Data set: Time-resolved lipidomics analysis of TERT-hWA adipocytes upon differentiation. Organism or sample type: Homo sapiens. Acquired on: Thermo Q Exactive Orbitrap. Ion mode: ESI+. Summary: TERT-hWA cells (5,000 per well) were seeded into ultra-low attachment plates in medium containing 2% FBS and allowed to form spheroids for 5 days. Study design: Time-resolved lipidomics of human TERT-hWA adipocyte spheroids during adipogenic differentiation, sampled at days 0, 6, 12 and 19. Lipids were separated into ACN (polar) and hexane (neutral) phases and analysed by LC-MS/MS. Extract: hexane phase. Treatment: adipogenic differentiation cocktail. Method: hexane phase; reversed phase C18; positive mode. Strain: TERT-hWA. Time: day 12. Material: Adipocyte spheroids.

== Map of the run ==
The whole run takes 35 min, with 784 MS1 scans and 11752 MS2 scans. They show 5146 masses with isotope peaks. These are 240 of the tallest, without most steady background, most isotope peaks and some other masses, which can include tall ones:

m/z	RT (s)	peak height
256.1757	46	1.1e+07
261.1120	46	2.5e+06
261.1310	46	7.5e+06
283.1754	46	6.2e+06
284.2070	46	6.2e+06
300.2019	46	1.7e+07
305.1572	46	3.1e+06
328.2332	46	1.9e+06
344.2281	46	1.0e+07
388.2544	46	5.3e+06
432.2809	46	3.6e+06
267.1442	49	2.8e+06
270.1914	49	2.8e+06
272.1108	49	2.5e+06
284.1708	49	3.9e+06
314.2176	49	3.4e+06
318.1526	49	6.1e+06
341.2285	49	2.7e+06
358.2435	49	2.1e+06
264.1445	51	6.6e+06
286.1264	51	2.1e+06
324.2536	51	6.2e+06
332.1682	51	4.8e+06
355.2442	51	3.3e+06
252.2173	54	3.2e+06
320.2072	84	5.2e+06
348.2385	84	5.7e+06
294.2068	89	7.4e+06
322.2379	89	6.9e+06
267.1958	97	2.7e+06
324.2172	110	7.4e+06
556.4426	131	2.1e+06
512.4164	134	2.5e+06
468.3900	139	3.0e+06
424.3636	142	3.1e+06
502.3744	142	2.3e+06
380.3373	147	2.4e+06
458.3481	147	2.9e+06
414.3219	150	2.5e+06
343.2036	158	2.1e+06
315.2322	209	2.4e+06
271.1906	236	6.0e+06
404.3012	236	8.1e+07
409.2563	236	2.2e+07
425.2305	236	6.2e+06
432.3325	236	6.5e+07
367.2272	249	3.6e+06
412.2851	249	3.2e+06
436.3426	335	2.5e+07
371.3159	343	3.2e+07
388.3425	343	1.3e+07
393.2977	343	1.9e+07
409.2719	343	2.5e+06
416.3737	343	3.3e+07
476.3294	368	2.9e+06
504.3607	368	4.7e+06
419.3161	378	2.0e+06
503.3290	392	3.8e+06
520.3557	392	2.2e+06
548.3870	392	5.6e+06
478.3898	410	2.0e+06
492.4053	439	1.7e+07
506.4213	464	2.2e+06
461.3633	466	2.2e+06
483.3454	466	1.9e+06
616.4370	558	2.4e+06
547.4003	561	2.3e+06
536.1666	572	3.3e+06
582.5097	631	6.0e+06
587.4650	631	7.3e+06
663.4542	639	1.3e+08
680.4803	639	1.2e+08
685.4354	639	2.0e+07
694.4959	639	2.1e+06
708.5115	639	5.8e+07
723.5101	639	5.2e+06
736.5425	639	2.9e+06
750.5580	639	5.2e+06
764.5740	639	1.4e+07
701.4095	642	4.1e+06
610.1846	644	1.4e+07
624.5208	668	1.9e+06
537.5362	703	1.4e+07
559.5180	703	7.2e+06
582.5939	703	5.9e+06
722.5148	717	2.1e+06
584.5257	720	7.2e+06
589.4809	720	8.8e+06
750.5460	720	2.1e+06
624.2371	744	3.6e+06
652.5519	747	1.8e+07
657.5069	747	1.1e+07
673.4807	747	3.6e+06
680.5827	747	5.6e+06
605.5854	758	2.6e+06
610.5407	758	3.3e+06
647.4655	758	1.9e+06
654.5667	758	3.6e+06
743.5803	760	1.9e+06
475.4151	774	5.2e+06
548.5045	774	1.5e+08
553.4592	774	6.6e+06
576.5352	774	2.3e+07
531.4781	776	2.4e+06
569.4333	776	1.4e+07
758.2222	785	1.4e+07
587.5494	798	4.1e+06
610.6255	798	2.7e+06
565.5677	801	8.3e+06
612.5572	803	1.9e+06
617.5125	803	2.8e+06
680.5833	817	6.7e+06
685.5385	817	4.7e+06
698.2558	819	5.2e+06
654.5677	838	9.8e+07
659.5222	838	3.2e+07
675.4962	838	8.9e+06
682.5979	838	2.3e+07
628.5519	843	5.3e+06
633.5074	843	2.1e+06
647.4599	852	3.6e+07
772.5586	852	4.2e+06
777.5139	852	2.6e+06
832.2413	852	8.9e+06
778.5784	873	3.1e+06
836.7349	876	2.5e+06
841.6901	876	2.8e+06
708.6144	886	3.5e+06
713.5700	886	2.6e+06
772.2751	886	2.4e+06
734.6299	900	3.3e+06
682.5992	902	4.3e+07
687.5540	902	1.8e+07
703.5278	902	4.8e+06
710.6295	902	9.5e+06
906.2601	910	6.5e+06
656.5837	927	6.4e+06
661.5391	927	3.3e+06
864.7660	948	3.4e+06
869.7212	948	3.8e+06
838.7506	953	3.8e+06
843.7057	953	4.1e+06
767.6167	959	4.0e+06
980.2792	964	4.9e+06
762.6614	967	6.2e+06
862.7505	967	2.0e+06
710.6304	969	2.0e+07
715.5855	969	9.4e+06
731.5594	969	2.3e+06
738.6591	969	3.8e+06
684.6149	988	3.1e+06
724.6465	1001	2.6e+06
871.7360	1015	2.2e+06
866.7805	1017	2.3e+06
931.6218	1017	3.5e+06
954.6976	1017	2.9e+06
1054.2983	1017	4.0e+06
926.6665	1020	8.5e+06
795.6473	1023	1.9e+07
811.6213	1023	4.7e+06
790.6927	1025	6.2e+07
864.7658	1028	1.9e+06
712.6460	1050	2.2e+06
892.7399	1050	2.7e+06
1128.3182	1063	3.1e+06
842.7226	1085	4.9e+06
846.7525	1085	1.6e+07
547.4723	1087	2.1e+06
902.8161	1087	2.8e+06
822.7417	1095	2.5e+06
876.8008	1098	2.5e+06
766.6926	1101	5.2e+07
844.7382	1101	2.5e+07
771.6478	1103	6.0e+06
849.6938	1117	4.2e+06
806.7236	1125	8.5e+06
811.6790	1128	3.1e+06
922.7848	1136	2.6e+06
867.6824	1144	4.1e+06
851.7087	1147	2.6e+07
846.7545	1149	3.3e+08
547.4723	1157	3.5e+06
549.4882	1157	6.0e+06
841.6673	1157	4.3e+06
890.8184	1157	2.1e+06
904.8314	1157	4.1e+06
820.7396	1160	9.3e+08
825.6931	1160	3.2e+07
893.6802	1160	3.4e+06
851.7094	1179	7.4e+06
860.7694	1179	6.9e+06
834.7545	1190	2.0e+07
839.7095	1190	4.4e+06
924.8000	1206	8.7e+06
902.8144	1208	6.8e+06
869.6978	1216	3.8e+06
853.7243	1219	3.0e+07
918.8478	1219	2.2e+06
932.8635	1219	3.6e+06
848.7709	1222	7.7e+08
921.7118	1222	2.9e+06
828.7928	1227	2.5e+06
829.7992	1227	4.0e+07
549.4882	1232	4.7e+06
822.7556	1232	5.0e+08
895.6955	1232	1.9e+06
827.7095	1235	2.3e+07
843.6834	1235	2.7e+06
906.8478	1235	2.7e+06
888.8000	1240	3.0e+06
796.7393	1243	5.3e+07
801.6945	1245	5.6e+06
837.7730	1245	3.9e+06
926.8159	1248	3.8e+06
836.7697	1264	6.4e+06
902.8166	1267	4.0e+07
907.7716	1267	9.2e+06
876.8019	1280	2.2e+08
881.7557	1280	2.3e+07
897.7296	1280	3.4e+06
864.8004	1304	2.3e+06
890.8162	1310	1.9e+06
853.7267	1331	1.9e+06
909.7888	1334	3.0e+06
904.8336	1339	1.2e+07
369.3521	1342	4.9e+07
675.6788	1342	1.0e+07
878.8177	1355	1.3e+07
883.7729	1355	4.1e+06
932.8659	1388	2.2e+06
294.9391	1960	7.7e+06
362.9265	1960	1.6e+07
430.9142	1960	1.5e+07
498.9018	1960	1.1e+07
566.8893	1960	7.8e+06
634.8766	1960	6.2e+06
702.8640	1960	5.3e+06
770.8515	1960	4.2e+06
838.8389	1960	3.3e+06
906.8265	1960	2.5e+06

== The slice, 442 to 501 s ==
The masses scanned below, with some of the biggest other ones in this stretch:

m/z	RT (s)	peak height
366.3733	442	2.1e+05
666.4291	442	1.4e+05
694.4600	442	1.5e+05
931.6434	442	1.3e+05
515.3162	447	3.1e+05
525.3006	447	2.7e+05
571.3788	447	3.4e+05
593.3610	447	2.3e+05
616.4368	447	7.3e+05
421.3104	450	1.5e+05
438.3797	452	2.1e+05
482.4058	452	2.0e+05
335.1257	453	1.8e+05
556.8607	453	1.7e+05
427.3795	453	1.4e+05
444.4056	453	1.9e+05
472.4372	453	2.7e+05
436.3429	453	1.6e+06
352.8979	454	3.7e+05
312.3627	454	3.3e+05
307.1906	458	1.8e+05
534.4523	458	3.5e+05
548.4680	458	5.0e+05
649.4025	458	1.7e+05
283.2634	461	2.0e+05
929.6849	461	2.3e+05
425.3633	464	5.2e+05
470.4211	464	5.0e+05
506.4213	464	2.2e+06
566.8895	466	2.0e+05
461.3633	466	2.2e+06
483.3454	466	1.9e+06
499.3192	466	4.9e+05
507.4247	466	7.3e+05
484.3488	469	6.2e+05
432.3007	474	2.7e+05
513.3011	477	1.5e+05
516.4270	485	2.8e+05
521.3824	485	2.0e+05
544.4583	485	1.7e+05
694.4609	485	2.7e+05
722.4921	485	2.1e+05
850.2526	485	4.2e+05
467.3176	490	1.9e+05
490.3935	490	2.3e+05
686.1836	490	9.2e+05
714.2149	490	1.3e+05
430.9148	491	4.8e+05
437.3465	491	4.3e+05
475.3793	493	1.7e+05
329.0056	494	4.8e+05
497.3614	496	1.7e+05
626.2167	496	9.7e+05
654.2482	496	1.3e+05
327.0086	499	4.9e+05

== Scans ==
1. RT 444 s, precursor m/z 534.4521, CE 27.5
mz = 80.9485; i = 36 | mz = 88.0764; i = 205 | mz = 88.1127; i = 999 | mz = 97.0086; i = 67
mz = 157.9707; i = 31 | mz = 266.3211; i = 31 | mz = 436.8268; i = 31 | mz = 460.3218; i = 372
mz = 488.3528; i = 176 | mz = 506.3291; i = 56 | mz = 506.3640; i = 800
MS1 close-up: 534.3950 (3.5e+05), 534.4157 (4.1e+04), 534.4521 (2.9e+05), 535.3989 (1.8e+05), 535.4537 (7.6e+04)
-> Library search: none. Formula: undetermined. Fragments with one fitting formula: 88.1127 C5H14N+, 88.0764 C4H10NO+. The spectrum may be mixed.

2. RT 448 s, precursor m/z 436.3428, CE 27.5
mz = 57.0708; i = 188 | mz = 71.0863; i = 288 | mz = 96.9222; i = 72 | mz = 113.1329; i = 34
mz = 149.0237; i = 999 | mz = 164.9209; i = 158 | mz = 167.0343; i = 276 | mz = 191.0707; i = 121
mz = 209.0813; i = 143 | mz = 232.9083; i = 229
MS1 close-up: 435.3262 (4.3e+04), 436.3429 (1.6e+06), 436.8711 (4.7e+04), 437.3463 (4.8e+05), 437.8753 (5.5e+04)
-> Tentatively Diisononyl phthalate, CC(C)CCCCCCOC(=O)c1ccccc1C(=O)OCCCCCCC(C)C or a related isomer (C26H42O4, [M+NH4]+).
Fragment ions: 209.0813 = C11H13O4+; 191.0707 = C11H11O3+; 167.0343 = C8H7O4+; 149.0237 = C8H5O3+; 71.0863 = C5H11+; 57.0708 = C4H9+
Candidates for C26H42O4 [M+NH4]+, with the chance of each: Diisononyl phthalate, CC(C)CCCCCCOC(=O)c1ccccc1C(=O)OCCCCCCC(C)C 0.27; 3-O-pentadecyl 1-O-propyl benzene-1,3-dicarboxylate, CCCCCCCCCCCCCCCOC(=O)c1cccc(C(=O)OCCC)c1 0.03; Dinonyl phthalate, CCCCCCCCCOC(=O)c1ccccc1C(=O)OCCCCCCCCC 0.03; Octyl decyl phthalate, CCCCCCCCCCOC(=O)c1ccccc1C(=O)OCCCCCCCC 0.03; not listed 0.64

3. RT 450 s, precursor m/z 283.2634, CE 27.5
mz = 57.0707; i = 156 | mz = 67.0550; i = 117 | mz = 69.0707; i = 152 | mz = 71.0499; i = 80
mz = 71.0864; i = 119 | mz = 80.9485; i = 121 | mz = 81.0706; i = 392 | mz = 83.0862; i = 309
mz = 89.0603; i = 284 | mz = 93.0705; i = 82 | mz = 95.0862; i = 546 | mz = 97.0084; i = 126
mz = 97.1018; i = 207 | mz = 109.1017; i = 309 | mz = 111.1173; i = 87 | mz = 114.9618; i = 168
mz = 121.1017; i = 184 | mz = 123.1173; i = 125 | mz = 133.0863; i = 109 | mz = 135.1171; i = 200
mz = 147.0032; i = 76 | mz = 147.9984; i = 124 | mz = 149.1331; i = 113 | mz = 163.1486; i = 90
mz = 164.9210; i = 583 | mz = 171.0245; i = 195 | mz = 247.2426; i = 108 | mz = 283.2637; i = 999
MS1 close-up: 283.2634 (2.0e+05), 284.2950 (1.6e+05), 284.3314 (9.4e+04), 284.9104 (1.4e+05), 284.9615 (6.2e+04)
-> Ion C18H35O2+, likely [M+H]+ of C18H34O2; structure open.
Fragment ions: 283.2637 = C18H35O2+ precursor; 247.2426 = C18H31+ loss of 2 H2O; 149.1331 = C11H17+; 135.1171 = C10H15+; 123.1173 = C9H15+; 121.1017 = C9H13+; 111.1173 = C8H15+; 109.1017 = C8H13+; 97.1018 = C7H13+; 95.0862 = C7H11+; 93.0705 = C7H9+; 83.0862 = C6H11+; 81.0706 = C6H9+; 71.0864 = C5H11+; 71.0499 = C4H7O+; 69.0707 = C5H9+; 67.0550 = C5H7+; 57.0707 = C4H9+

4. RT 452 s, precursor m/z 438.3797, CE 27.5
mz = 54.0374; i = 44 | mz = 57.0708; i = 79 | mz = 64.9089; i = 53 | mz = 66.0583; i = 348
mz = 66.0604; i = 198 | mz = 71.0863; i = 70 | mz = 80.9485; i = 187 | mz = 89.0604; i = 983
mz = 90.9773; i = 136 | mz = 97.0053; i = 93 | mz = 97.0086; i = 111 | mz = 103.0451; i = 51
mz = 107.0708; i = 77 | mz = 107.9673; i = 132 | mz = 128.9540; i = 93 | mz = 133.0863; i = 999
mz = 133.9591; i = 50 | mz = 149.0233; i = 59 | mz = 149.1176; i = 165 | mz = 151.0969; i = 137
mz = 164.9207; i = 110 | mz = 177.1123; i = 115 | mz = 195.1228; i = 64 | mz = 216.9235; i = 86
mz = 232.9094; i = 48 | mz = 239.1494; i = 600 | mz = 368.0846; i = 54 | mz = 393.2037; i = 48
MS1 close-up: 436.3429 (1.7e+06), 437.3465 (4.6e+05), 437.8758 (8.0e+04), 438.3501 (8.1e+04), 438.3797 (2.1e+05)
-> Ion C23H52NO6+, likely [M+NH4]+ of C23H48O6; structure open.
Fragment ions: 239.1494 = C10H23O6+; 195.1228 = C8H19O5+; 151.0969 = C6H15O4+; 149.1176 = C7H17O3+; 107.0708 = C4H11O3+; 71.0863 = C5H11+; 57.0708 = C4H9+
Candidates for C23H48O6 [M+NH4]+, with the chance of each: 2-[2-[2-[2-(2-tridecoxyethoxy)ethoxy]ethoxy]ethoxy]ethanol, CCCCCCCCCCCCCOCCOCCOCCOCCOCCO 0.13; CCCCCCCCCCCC(C)OCCOCCOCCOCCOCCO (in silico) 0.08; CCCCCCCC(CCCCC)OCCOCCOCCOCCOCCO 0.03; not listed 0.76

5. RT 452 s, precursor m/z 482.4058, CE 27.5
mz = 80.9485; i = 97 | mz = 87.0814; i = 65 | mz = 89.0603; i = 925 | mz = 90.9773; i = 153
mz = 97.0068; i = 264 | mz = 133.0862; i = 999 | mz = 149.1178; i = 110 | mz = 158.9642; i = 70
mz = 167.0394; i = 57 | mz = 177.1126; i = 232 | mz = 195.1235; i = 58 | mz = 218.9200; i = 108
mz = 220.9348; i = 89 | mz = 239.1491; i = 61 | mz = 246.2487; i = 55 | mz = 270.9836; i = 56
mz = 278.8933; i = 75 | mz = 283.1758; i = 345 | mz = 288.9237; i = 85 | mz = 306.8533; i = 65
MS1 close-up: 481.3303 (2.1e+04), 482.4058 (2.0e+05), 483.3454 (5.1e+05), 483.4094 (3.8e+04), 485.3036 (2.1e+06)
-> Ion C25H56NO7+, likely [M+NH4]+ of C25H52O7; structure open.
Fragment ions: 283.1758 = C12H27O7+; 239.1491 = C10H23O6+; 195.1235 = C8H19O5+; 149.1178 = C7H17O3+; 87.0814 = C5H11O+
Candidates for C25H52O7 [M+NH4]+, with the chance of each: CCCCCCCCCCCCCOCCOCCOCCOCCOCCOCCO 0.27; CCCCCCCCCCCC(C)OCCOCCOCCOCCOCCOCCO (in silico) 0.08; not listed 0.65

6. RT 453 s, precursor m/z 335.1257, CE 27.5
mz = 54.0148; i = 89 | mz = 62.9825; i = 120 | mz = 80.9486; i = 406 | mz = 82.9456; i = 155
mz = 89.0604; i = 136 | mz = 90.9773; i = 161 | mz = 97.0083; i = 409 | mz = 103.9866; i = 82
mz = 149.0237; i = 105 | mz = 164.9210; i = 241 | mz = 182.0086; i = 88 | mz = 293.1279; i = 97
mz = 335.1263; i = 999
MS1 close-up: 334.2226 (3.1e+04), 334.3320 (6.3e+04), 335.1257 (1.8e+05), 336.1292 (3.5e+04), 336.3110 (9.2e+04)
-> The ion is C19H20NaO4+. Another ion of the same compound would help confirm this. Much of the strong signal is not assigned to this ion.

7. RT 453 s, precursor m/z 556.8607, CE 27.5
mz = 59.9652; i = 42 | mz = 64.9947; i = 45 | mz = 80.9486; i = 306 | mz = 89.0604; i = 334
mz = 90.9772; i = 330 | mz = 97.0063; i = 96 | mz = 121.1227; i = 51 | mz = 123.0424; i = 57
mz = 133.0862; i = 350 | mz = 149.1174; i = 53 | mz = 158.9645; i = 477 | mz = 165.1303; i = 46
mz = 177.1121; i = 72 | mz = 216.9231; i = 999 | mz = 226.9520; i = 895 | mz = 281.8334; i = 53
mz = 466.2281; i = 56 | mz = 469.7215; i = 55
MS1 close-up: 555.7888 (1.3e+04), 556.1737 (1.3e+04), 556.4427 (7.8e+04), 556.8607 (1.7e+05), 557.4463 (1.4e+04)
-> Reads as inorganic or metal-containing ion.

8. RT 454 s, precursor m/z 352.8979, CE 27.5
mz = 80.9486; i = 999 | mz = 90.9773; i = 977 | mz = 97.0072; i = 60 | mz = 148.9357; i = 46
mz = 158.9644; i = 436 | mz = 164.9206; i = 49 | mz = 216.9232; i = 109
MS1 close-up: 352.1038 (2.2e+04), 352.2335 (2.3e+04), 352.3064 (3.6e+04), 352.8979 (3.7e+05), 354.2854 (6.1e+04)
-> Reads as inorganic or metal-containing ion.

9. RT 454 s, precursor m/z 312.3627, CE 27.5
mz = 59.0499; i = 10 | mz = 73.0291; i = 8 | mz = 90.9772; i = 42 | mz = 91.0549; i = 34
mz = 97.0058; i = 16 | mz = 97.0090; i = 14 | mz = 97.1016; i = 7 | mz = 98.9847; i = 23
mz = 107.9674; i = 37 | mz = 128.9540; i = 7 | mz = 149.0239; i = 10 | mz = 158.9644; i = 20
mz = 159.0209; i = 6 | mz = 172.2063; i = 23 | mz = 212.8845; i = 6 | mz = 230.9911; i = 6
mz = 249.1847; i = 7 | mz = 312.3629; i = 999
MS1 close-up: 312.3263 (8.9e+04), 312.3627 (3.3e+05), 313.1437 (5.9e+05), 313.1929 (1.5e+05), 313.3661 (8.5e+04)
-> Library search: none. Formula: undetermined. Fragments with one fitting formula: 172.2063 C11H26N+, 97.1016 C7H13+, 91.0549 C7H7+, 73.0291 C3H5O2+, 59.0499 C3H7O+.

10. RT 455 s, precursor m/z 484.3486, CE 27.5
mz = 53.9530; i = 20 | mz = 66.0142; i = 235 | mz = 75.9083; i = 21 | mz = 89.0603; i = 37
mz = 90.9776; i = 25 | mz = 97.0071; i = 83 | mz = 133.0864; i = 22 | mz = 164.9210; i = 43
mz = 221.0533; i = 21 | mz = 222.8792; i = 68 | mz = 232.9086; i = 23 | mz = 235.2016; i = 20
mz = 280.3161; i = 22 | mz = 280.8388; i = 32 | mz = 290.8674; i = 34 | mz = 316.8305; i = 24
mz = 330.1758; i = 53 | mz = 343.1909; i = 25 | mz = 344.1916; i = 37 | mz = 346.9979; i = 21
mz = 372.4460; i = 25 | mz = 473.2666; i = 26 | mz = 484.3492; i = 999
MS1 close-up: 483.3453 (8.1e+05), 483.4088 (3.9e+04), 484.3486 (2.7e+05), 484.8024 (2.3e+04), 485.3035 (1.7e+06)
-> Ion formula probably C29H48NaO4+. The selected precursor is its M+1 isotope peak.

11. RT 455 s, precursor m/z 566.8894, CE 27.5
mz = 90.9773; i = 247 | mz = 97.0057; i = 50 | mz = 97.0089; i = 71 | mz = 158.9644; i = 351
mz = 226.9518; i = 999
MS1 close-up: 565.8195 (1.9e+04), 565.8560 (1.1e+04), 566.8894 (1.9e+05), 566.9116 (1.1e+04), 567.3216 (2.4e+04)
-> Reads as salt cluster ion.

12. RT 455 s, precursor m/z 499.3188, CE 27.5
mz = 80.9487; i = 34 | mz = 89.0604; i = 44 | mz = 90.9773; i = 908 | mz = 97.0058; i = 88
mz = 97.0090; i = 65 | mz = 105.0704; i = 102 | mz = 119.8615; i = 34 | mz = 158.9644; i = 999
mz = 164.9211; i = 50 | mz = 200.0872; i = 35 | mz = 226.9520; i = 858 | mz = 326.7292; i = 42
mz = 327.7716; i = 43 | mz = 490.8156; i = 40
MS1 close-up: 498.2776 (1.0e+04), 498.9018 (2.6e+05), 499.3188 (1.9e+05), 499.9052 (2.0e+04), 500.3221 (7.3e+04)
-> Ion formula probably C29H48KO4+. Another ion of the same compound would help confirm this. Much of the strong signal is not assigned to this ion. The spectrum may be mixed.

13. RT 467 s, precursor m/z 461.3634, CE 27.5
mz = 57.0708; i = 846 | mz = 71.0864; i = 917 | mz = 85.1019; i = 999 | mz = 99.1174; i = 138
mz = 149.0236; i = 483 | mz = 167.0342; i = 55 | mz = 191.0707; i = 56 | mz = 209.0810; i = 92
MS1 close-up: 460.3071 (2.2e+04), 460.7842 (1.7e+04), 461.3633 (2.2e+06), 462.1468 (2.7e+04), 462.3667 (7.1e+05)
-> Elutes with scan 12, and together they fit one molecule, C29H48O4, as [M+K]+ there and [M+H]+ here. Tentatively CC(C)CCCCCCCCOC(=O)c1ccccc1C(=O)OCCCCCCCC(C)C or a related isomer (C29H48O4, [M+H]+). Likely class: Benzene and substituted derivatives.
Fragment ions: 209.0810 = C11H13O4+; 191.0707 = C11H11O3+; 167.0342 = C8H7O4+; 149.0236 = C8H5O3+; 99.1174 = C7H15+; 85.1019 = C6H13+; 71.0864 = C5H11+; 57.0708 = C4H9+
Candidates for C29H48O4 [M+H]+, with the chance of each: CC(C)CCCCCCCCOC(=O)c1ccccc1C(=O)OCCCCCCCC(C)C 0.16; 1-O-decyl 2-O-undecyl benzene-1,2-dicarboxylate, CCCCCCCCCCCOC(=O)c1ccccc1C(=O)OCCCCCCCCCC 0.08; CC(C)CCCCCCCCCCOC(=O)c1ccccc1C(=O)OCCCCCC(C)C 0.05; 1-O-decyl 2-O-(9-methyldecyl) benzene-1,2-dicarboxylate, CCCCCCCCCCOC(=O)c1ccccc1C(=O)OCCCCCCCCC(C)C 0.04; 2-O-(8-methylnonyl) 1-O-undecyl benzene-1,2-dicarboxylate, CCCCCCCCCCCOC(=O)c1ccccc1C(=O)OCCCCCCCC(C)C 0.03; not listed 0.64

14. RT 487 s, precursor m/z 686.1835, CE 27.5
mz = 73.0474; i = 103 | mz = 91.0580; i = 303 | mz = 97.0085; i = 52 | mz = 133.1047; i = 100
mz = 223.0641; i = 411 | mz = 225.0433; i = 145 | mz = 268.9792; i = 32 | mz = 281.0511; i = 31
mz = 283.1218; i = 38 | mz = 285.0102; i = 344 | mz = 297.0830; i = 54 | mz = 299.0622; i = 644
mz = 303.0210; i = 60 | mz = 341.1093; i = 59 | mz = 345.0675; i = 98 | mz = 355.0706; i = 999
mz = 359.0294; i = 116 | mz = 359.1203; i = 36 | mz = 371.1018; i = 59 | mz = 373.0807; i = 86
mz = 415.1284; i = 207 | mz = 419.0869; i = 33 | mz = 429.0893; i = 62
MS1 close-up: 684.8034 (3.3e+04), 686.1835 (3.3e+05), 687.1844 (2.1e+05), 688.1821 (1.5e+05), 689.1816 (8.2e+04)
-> Reads as siloxane background ion.

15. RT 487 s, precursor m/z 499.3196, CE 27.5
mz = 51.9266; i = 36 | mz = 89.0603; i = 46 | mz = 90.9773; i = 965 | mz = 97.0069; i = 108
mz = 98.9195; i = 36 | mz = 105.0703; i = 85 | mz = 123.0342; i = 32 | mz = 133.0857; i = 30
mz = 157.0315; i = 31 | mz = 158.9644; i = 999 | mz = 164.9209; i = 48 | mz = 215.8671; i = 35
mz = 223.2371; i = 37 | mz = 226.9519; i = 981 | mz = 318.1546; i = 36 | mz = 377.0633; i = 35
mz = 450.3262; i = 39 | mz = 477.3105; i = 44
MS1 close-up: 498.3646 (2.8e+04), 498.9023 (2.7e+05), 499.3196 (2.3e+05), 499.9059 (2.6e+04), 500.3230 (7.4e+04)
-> This mass peaks at the same time as that of scan 13, and together they fit one molecule, C29H48O4, as [M+H]+ there and [M+K]+ here. The ion is then C29H48KO4+.

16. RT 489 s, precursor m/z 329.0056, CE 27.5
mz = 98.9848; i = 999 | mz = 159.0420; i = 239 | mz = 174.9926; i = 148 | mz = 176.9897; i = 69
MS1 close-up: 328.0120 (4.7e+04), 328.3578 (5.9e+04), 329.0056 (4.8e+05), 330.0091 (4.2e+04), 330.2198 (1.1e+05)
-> Ion formula probably C9H19Cl3O4P+. The selected precursor is its M+2 isotope peak.

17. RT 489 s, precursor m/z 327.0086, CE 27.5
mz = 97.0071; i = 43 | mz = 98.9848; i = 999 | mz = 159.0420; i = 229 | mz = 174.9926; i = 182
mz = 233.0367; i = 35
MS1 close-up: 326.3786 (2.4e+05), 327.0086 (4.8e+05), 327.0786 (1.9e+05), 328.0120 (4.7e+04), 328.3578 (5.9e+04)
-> Ion formula probably C9H19Cl3O4P+.

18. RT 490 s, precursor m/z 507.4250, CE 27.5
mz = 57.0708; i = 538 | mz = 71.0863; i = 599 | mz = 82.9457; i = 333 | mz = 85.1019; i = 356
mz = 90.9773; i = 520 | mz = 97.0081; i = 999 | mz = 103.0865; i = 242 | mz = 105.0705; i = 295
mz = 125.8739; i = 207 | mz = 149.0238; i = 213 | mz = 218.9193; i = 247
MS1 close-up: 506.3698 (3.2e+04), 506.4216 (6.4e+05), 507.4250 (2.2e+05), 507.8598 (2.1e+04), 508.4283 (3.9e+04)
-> The ion is C31H56NO4+. The selected precursor is its M+1 isotope peak.

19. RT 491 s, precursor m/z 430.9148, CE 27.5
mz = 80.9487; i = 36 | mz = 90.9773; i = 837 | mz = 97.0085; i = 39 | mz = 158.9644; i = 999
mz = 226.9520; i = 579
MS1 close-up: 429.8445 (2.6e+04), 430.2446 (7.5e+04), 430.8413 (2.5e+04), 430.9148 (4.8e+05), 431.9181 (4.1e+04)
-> Reads as salt cluster ion.

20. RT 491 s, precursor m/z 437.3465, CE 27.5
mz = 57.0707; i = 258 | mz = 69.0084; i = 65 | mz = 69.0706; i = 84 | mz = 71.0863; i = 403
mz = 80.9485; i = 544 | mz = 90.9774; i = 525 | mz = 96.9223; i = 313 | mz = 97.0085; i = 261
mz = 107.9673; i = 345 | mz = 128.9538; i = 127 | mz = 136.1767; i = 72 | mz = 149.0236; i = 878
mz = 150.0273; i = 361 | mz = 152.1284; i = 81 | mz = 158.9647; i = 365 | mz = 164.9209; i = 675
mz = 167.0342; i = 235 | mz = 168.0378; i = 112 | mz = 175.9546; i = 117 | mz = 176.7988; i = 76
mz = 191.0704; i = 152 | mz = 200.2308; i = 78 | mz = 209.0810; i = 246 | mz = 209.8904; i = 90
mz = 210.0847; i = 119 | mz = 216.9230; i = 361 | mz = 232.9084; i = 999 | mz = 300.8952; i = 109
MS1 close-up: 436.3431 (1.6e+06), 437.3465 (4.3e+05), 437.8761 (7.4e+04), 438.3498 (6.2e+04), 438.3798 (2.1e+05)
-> The ion is C26H46NO4+. The selected precursor is its M+1 isotope peak.

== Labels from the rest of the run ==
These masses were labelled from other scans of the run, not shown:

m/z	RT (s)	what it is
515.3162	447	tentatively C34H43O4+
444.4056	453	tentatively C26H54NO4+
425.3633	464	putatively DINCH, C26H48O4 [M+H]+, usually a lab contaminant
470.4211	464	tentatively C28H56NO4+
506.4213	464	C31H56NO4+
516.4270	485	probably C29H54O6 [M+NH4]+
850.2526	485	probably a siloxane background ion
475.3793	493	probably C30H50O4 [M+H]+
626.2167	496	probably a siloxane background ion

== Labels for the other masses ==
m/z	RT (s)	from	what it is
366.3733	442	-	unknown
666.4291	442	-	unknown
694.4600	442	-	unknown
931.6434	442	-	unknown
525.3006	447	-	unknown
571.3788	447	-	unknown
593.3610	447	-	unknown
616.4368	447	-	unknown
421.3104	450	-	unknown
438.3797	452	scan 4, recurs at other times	probably C23H48O6 [M+NH4]+ (perhaps background, or a peak's tail)
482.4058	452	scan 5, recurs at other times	probably C25H52O7 [M+NH4]+ (perhaps background, or a peak's tail)
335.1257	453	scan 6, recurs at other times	probably C19H20NaO4+ (the spectrum may be mixed) (perhaps background, or a peak's tail)
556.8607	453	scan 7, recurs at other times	probably an inorganic or metal-containing ion (perhaps background, or a peak's tail)
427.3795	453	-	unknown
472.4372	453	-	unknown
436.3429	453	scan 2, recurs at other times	tentatively Diisononyl phthalate or an isomer, C26H42O4 [M+NH4]+, usually a lab contaminant (perhaps background, or a peak's tail)
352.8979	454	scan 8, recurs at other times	probably an inorganic or metal-containing ion (perhaps background, or a peak's tail)
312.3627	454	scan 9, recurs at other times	unknown (perhaps background, or a peak's tail)
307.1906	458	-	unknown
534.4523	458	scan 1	unknown
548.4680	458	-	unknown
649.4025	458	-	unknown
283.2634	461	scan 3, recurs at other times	probably C18H34O2 [M+H]+ (perhaps background, or a peak's tail)
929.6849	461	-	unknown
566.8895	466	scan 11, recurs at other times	probably a salt cluster ion (perhaps background, or a peak's tail)
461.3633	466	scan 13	tentatively CC(C)CCCCCCCCOC(=O)c1ccccc1C(=O)OCCCCCCCC(C)C or an isomer, C29H48O4 [M+H]+, usually a lab contaminant
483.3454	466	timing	probably [M+Na]+ of the molecule that gives 461.3633 (C29H48O4), usually a lab contaminant
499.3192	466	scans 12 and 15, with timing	probably [M+K]+ of the molecule that gives 461.3633 (C29H48O4), usually a lab contaminant
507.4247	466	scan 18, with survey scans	probably an isotope peak of 506.4213
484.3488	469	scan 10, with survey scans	probably an isotope peak of 483.3454
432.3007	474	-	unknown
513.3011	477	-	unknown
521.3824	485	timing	probably [M+Na]+ of the molecule that gives 516.4270 (C29H54O6)
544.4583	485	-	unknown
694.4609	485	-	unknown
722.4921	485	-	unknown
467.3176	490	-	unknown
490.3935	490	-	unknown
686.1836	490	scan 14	probably a siloxane background ion
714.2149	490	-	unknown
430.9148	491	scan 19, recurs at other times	probably a salt cluster ion (perhaps background, or a peak's tail)
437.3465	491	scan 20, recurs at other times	perhaps an isotope peak of C26H46NO4+ (perhaps background, or a peak's tail)
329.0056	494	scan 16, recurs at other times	perhaps an isotope peak of C9H19Cl3O4P+ (perhaps background, or a peak's tail)
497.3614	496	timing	probably [M+Na]+ of the molecule that gives 475.3793 (C30H50O4)
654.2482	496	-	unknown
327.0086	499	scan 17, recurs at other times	tentatively C9H19Cl3O4P+ (perhaps background, or a peak's tail)

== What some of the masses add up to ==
- At 466 s, 3 masses probably come from one molecule, tentatively CC(C)CCCCCCCCOC(=O)c1ccccc1C(=O)OCCCCCCCC(C)C or an isomer (C29H48O4), usually a lab contaminant: 461.3633 [M+H]+, 483.3454 [M+Na]+ and 499.3192 [M+K]+.
- At 485 s, 2 masses probably come from one molecule, C29H54O6: 516.4270 [M+NH4]+ and 521.3824 [M+Na]+.
- At 493 s, 2 masses probably come from one molecule, C30H50O4: 475.3793 [M+H]+ and 497.3614 [M+Na]+.